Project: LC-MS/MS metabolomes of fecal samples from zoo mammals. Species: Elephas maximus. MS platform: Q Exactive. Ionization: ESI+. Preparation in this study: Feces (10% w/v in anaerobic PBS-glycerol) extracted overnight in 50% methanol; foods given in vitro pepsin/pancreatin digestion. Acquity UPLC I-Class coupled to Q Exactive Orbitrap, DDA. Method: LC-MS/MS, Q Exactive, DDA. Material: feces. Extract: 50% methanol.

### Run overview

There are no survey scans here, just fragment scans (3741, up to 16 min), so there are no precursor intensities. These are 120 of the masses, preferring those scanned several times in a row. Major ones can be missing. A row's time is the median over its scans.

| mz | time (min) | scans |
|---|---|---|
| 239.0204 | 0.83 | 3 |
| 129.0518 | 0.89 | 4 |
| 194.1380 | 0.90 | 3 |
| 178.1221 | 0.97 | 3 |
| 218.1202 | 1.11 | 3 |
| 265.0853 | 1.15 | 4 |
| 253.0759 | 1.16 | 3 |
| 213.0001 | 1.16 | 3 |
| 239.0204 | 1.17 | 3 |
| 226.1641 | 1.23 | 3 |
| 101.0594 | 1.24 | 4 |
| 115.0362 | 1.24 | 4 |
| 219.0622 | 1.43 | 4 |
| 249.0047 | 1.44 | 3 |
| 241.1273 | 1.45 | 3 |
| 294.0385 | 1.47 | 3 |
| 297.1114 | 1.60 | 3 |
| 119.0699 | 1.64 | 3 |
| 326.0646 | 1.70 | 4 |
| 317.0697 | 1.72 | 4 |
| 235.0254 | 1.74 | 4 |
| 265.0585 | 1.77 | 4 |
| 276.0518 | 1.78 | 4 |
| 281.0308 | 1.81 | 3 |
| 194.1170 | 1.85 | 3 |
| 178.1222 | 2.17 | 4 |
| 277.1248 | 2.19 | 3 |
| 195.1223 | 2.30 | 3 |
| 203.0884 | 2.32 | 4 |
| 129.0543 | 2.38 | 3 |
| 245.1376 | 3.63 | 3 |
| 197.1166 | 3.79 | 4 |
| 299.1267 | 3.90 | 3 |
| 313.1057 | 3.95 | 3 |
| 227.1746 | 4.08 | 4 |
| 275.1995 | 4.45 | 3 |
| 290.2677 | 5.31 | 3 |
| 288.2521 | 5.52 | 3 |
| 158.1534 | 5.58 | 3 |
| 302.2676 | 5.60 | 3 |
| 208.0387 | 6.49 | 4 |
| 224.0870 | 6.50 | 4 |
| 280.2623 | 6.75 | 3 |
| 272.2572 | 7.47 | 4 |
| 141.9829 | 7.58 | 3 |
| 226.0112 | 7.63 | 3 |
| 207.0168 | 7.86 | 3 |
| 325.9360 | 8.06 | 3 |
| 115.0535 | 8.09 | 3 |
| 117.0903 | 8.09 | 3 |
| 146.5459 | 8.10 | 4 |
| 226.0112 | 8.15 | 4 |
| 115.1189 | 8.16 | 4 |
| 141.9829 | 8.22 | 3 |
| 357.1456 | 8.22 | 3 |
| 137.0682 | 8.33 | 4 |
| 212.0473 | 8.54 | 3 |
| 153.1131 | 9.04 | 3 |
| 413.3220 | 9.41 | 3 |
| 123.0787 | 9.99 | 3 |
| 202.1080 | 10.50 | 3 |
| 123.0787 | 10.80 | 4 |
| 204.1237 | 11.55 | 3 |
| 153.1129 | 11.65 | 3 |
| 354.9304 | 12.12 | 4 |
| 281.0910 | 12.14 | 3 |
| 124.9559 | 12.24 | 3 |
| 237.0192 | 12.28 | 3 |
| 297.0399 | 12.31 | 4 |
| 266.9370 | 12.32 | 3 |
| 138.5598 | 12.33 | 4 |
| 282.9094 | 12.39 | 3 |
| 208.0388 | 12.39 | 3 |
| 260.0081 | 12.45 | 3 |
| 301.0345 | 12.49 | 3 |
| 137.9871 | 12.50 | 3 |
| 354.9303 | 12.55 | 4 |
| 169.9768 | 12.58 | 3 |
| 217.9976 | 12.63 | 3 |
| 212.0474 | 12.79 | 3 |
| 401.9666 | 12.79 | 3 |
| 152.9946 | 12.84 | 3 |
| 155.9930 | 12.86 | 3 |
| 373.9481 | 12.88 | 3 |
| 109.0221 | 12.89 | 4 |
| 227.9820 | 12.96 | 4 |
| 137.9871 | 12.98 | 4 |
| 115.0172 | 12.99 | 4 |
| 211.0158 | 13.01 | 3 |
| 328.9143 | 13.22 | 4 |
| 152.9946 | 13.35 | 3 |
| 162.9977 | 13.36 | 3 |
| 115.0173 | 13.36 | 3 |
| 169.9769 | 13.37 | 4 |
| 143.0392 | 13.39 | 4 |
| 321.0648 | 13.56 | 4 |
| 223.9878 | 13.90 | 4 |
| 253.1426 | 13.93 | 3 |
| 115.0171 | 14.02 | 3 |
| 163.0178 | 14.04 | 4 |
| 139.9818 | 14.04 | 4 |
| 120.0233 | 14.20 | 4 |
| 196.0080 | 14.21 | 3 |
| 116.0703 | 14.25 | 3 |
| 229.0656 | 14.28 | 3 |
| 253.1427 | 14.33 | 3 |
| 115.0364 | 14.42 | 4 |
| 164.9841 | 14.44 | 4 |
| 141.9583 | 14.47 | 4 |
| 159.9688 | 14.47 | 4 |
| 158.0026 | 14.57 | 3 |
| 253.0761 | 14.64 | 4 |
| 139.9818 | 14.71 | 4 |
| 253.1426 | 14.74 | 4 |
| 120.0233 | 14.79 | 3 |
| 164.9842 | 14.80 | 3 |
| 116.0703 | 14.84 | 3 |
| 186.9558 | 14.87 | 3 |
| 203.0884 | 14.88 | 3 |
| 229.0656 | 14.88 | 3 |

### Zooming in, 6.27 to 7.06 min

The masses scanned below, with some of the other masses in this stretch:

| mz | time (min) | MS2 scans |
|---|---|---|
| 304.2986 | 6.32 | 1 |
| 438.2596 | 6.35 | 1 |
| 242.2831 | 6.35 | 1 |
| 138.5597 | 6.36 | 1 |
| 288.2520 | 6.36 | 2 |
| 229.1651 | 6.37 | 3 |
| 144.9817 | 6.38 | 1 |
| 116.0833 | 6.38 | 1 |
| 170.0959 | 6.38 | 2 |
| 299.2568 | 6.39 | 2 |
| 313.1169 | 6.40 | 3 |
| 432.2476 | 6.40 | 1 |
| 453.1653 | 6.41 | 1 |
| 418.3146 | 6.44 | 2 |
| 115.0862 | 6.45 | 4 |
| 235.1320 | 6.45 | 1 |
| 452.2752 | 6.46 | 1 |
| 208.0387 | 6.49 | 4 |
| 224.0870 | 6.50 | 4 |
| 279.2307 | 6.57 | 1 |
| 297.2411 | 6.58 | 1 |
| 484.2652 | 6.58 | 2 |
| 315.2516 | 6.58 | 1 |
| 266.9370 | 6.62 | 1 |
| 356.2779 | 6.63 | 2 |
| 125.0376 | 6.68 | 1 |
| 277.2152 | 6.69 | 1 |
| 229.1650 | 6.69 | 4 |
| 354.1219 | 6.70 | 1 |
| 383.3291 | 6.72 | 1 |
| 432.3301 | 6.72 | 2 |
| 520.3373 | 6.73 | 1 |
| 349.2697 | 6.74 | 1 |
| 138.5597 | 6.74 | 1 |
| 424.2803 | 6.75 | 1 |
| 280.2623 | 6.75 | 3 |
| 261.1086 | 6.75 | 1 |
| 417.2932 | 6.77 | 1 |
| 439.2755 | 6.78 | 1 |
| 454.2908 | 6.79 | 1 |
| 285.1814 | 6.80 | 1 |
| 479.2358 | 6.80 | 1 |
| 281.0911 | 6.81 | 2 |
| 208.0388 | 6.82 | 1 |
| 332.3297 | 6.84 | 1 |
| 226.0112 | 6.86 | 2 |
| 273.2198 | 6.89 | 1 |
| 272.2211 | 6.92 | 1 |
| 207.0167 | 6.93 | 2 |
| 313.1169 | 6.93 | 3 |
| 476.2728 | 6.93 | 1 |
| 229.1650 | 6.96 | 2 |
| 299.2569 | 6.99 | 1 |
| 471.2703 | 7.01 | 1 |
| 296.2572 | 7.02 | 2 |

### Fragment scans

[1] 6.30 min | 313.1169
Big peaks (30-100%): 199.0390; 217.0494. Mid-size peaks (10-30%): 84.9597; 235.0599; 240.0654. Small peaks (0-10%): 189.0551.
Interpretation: Formula only (level 4): C17H16N2O4, [M+H]+.
Peak assignments:
  199.0390 C12H7O3+
  217.0494 C12H9O4+
  240.0654 C14H10NO3+

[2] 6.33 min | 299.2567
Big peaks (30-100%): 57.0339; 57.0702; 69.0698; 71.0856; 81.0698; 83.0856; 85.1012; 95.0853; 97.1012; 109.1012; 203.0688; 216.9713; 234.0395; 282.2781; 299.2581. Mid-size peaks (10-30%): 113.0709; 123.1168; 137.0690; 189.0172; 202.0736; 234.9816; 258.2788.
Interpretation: Tentatively the lipid MG 15:0 (C18H36O4, [M+H-H2O]+).
Peak assignments:
  57.0339 C3H5O+
  57.0702 C4H9+
  69.0698 C5H9+
  71.0856 C5H11+
  81.0698 C6H9+
  83.0856 C6H11+
  85.1012 C6H13+
  95.0853 C7H11+
  97.1012 C7H13+
  109.1012 C8H13+
  123.1168 C9H15+
  299.2581 C18H35O3+ precursor

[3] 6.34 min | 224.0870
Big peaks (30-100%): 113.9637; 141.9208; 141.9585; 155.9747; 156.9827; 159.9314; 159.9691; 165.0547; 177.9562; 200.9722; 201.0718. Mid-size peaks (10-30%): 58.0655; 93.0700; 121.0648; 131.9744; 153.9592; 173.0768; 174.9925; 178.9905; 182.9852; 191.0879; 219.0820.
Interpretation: By mass alone: 121.0648 C8H9O+, 93.0700 C7H9+, 58.0655 C3H8N+. No confident formula. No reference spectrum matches.

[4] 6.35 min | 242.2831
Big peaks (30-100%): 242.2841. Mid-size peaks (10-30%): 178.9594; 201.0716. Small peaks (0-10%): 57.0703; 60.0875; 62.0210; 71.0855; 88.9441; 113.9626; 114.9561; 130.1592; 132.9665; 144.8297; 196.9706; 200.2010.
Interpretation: By mass alone: 130.1592 C8H20N+, 71.0855 C5H11+, 57.0703 C4H9+. No confident formula. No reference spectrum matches.

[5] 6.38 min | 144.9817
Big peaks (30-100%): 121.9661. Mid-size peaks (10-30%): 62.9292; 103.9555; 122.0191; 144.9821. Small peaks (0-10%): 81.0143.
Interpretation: Likely inorganic or metal-containing ion.

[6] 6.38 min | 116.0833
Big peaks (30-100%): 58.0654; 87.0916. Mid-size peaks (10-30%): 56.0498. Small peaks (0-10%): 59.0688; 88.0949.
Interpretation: By mass alone: 58.0654 C3H8N+, 56.0498 C3H6N+. No confident formula. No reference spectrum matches.

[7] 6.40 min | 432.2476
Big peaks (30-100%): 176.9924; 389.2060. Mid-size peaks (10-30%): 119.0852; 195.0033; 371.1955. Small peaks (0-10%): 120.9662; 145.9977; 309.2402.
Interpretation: Probably LPE O-14:1, C19H40NO6P, as [M+Na]+.
Peak assignments:
  119.0852 C9H11+
  145.9977 C2H6NNaO3P+
  176.9924 C3H7NaO5P+
  195.0033 C3H9NaO6P+
  309.2402 C17H34NaO3+
  371.1955 C17H33NaO5P+
  389.2060 C17H35NaO6P+

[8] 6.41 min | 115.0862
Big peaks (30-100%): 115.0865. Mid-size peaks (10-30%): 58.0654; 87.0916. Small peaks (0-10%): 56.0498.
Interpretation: Ion C5H11N2O+, likely [M+H]+ of C5H10N2O; structure open.
Chance of each structure for C5H10N2O [M+H]+:
  1,3-Dimethyl-2-imidazolidinone, CN1CCN(C)C1=O: 0.34
  1-methylpiperazin-2-one, CN1CCNCC1=O: 0.07
  not listed: 0.59
Peak assignments:
  56.0498 C3H6N+
  58.0654 C3H8N+
  87.0916 C4H11N2+
  115.0865 C5H11N2O+ precursor

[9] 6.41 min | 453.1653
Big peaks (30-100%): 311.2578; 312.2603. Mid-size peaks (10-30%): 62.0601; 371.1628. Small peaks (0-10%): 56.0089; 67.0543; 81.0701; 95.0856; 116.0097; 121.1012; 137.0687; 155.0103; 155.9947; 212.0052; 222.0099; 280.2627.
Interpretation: By mass alone: 95.0856 C7H11+, 62.0601 C2H8NO+. No confident formula. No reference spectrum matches.

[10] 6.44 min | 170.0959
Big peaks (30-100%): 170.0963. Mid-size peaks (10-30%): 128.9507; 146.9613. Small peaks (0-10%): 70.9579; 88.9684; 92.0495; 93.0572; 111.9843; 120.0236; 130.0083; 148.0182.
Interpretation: Ion formula probably C12H12N+.

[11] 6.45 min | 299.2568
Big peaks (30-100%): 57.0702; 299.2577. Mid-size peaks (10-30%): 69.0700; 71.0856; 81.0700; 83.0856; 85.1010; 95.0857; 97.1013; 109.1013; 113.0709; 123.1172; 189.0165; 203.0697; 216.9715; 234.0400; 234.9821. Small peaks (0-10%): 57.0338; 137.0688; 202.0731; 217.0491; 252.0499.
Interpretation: The ion is C18H35O3+.
Peak assignments:
  57.0338 C3H5O+
  57.0702 C4H9+
  69.0700 C5H9+
  71.0856 C5H11+
  81.0700 C6H9+
  83.0856 C6H11+
  85.1010 C6H13+
  95.0857 C7H11+
  97.1013 C7H13+
  109.1013 C8H13+
  123.1172 C9H15+
  299.2577 C18H35O3+ precursor

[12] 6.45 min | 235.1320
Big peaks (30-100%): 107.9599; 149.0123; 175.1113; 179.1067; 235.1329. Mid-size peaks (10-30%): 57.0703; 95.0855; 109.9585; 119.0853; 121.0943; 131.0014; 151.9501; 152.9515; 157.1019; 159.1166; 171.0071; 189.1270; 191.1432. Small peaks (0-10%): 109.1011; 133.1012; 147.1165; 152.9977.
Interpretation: The ion is C14H19O3+.
Chance of each structure:
  CC(=O)OC1CCC2(C)C(C)CC3C(=O)OC32C1 as [M+H-H2O]+: 0.14
  COC(=O)C1=CC(=O)C2(C)CCC=C(C)C2C1 as [M+H]+: 0.05
  Talaperoxide d, CC1(C)CCC(=O)C2(C)OOC3CC12CCC3=O as [M+H-H2O]+: 0.04
  not listed: 0.77
Peak assignments:
  57.0703 C4H9+
  95.0855 C7H11+
  109.1011 C8H13+
  119.0853 C9H11+
  133.1012 C10H13+
  147.1165 C11H15+
  157.1019 C12H13+
  159.1166 C12H15+
  175.1113 C12H15O+
  179.1067 C11H15O2+
  189.1270 C13H17O+
  191.1432 C13H19O+
  235.1329 C14H19O3+ precursor

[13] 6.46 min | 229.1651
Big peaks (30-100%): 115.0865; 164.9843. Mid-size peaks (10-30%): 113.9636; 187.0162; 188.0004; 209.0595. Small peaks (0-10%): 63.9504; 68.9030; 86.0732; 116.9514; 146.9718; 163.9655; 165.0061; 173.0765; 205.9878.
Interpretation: The ion is C10H21N4O2+.

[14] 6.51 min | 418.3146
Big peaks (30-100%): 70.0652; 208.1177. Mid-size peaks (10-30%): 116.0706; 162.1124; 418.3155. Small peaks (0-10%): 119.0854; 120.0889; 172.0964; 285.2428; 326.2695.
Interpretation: Ion C22H44NO6+; neutral C22H43NO6, RDBE 2; structure open.
Peak assignments:
  70.0652 C4H8N+
  116.0706 C5H10NO2+
  119.0854 C9H11+
  162.1124 C7H16NO3+
  172.0964 C8H14NO3+
  208.1177 C8H18NO5+
  285.2428 C17H33O3+
  326.2695 C19H36NO3+
  418.3155 C22H44NO6+ precursor

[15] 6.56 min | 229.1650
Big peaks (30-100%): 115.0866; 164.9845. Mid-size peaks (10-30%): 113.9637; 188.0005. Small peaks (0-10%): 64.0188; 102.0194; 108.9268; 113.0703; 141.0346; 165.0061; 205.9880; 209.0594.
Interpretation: The ion is C10H21N4O2+.
Peak assignments:
  113.0703 C5H9N2O+
  115.0866 C5H11N2O+

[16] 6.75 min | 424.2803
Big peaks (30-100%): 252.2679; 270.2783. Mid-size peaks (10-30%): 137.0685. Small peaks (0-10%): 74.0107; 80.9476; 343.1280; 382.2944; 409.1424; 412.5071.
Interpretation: Ion C20H43NO6P+, likely [M+H]+ of C20H42NO6P; structure open. Class: Glycerophospholipids. This scan alone may not settle the call.
Peak assignments:
  252.2679 C17H34N+
  270.2783 C17H36NO+

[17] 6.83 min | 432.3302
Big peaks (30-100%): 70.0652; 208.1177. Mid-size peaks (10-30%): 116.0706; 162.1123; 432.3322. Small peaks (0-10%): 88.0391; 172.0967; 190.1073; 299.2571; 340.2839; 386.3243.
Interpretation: Ion formula probably C23H46NO6+.
Peak assignments:
  70.0652 C4H8N+
  116.0706 C5H10NO2+
  162.1123 C7H16NO3+
  172.0967 C8H14NO3+
  208.1177 C8H18NO5+
  299.2571 C18H35O3+
  340.2839 C20H38NO3+
  432.3322 C23H46NO6+ precursor

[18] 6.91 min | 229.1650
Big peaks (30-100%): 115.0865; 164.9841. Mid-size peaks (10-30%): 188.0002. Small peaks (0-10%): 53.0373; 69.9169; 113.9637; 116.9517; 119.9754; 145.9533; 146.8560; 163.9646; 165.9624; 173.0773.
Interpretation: The ion is C10H21N4O2+.
Peak assignments:
  115.0865 C5H11N2O+

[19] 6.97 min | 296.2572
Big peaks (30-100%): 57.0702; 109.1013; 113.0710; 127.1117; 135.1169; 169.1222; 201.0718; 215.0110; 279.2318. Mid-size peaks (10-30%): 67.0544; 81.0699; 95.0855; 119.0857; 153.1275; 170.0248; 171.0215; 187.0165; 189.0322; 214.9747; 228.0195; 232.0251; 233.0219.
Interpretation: The ion is C18H34NO2+.
Peak assignments:
  57.0702 C4H9+
  67.0544 C5H7+
  81.0699 C6H9+
  95.0855 C7H11+
  109.1013 C8H13+
  119.0857 C9H11+
  127.1117 C8H15O+
  135.1169 C10H15+
  153.1275 C10H17O+
  169.1222 C10H17O2+
  279.2318 C18H31O2+

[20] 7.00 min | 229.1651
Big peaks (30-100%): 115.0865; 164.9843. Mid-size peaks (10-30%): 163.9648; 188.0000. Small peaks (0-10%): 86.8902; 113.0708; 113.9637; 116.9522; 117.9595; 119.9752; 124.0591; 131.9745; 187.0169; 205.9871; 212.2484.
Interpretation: The ion is C10H21N4O2+.
Peak assignments:
  113.0708 C5H9N2O+
  115.0865 C5H11N2O+

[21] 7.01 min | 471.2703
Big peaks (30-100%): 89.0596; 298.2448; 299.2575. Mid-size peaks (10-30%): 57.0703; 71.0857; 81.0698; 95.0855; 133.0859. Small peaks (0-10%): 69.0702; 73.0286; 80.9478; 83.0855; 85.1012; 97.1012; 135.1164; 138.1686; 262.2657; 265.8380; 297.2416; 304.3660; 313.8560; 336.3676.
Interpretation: Probably LPG 15:0, C21H43O9P, as [M+H]+. Another ion of the same compound would help confirm this.
Peak assignments:
  57.0703 C4H9+
  69.0702 C5H9+
  71.0857 C5H11+
  81.0698 C6H9+
  83.0855 C6H11+
  85.1012 C6H13+
  89.0596 C4H9O2+
  95.0855 C7H11+
  97.1012 C7H13+
  133.0859 C6H13O3+
  135.1164 C10H15+
  297.2416 C18H33O3+
  299.2575 C18H35O3+

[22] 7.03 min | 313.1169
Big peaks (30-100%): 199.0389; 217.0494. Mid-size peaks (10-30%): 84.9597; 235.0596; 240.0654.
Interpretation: C17H17N2O4+ fits the precursor's mass; [M+H]+ of C17H16N2O4. Structure not assigned.
Peak assignments:
  199.0389 C12H7O3+
  217.0494 C12H9O4+
  240.0654 C14H10NO3+

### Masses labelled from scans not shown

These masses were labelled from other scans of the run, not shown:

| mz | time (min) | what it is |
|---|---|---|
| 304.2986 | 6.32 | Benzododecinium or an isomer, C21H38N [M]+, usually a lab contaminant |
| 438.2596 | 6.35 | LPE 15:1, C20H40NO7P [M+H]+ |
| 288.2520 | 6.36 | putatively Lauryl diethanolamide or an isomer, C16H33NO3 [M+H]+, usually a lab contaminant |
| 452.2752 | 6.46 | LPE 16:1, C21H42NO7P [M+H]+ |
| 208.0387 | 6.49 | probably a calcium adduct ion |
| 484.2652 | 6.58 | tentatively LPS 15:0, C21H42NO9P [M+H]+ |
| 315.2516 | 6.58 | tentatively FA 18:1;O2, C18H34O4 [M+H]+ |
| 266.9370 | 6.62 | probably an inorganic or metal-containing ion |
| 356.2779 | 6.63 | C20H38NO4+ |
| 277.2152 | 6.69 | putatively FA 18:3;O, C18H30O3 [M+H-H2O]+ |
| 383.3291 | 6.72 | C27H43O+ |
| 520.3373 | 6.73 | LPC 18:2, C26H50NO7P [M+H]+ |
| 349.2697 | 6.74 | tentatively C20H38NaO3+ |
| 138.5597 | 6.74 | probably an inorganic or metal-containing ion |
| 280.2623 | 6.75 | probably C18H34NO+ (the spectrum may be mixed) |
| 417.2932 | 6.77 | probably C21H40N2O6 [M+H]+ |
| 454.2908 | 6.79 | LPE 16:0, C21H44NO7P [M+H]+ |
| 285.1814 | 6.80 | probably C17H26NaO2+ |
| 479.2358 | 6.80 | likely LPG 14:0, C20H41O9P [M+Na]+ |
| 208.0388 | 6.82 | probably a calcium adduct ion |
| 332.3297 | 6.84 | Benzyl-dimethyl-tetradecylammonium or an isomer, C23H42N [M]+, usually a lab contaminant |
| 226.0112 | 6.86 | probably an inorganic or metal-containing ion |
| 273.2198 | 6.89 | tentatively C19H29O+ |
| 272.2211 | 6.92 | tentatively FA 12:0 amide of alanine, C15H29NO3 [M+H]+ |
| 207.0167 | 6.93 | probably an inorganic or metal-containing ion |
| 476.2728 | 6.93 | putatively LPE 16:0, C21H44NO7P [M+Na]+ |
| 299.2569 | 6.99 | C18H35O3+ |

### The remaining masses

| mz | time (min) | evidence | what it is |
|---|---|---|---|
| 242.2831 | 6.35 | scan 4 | unknown |
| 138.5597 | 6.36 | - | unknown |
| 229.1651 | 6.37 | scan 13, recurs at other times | probably C10H21N4O2+ (perhaps background, or a peak's tail) |
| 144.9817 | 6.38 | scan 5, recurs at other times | probably an inorganic or metal-containing ion (perhaps background, or a peak's tail) |
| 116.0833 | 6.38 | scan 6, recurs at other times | unknown (perhaps background, or a peak's tail) |
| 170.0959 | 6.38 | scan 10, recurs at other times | tentatively C12H12N+ (perhaps background, or a peak's tail) |
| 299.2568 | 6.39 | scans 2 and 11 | tentatively MG 15:0, C18H36O4 [M+H-H2O]+ |
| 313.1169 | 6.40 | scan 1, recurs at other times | probably C17H16N2O4 [M+H]+ (perhaps background, or a peak's tail) |
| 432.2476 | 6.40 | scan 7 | likely LPE O-14:1, C19H40NO6P [M+Na]+ |
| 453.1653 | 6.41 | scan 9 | unknown |
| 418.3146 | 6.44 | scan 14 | C22H44NO6+ |
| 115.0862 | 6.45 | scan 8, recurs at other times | probably C5H10N2O [M+H]+ (perhaps background, or a peak's tail) |
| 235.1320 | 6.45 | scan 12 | C14H19O3+ |
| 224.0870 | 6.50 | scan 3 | unknown |
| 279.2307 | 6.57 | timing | probably [M+H-2H2O]+ of the molecule that gives 315.2516 (tentatively FA 18:1;O2) |
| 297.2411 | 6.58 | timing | probably [M+H-H2O]+ of the molecule that gives 315.2516 (tentatively FA 18:1;O2) |
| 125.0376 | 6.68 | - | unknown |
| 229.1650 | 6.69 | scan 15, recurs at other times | C10H21N4O2+ (perhaps background, or a peak's tail) |
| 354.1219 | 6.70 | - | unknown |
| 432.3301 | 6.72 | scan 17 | tentatively C23H46NO6+ |
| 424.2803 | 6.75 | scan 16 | probably C20H42NO6P [M+H]+ |
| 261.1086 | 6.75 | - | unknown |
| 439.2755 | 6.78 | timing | probably [M+Na]+ of the molecule that gives 417.2932 (C21H40N2O6) |
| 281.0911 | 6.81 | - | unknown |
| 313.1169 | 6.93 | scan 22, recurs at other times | probably C17H16N2O4 [M+H]+ (perhaps background, or a peak's tail) |
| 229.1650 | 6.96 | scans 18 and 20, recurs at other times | C10H21N4O2+ (perhaps background, or a peak's tail) |
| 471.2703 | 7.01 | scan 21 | likely LPG 15:0, C21H43O9P [M+H]+ |
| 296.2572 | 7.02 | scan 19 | C18H34NO2+ |

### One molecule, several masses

- At 6.58 min, 3 masses probably come from one molecule, tentatively FA 18:1;O2 (C18H34O4): 315.2516 [M+H]+, 297.2411 [M+H-H2O]+ and 279.2307 [M+H-2H2O]+.
- At 6.77 min, 2 masses probably come from one molecule, C21H40N2O6: 417.2932 [M+H]+ and 439.2755 [M+Na]+.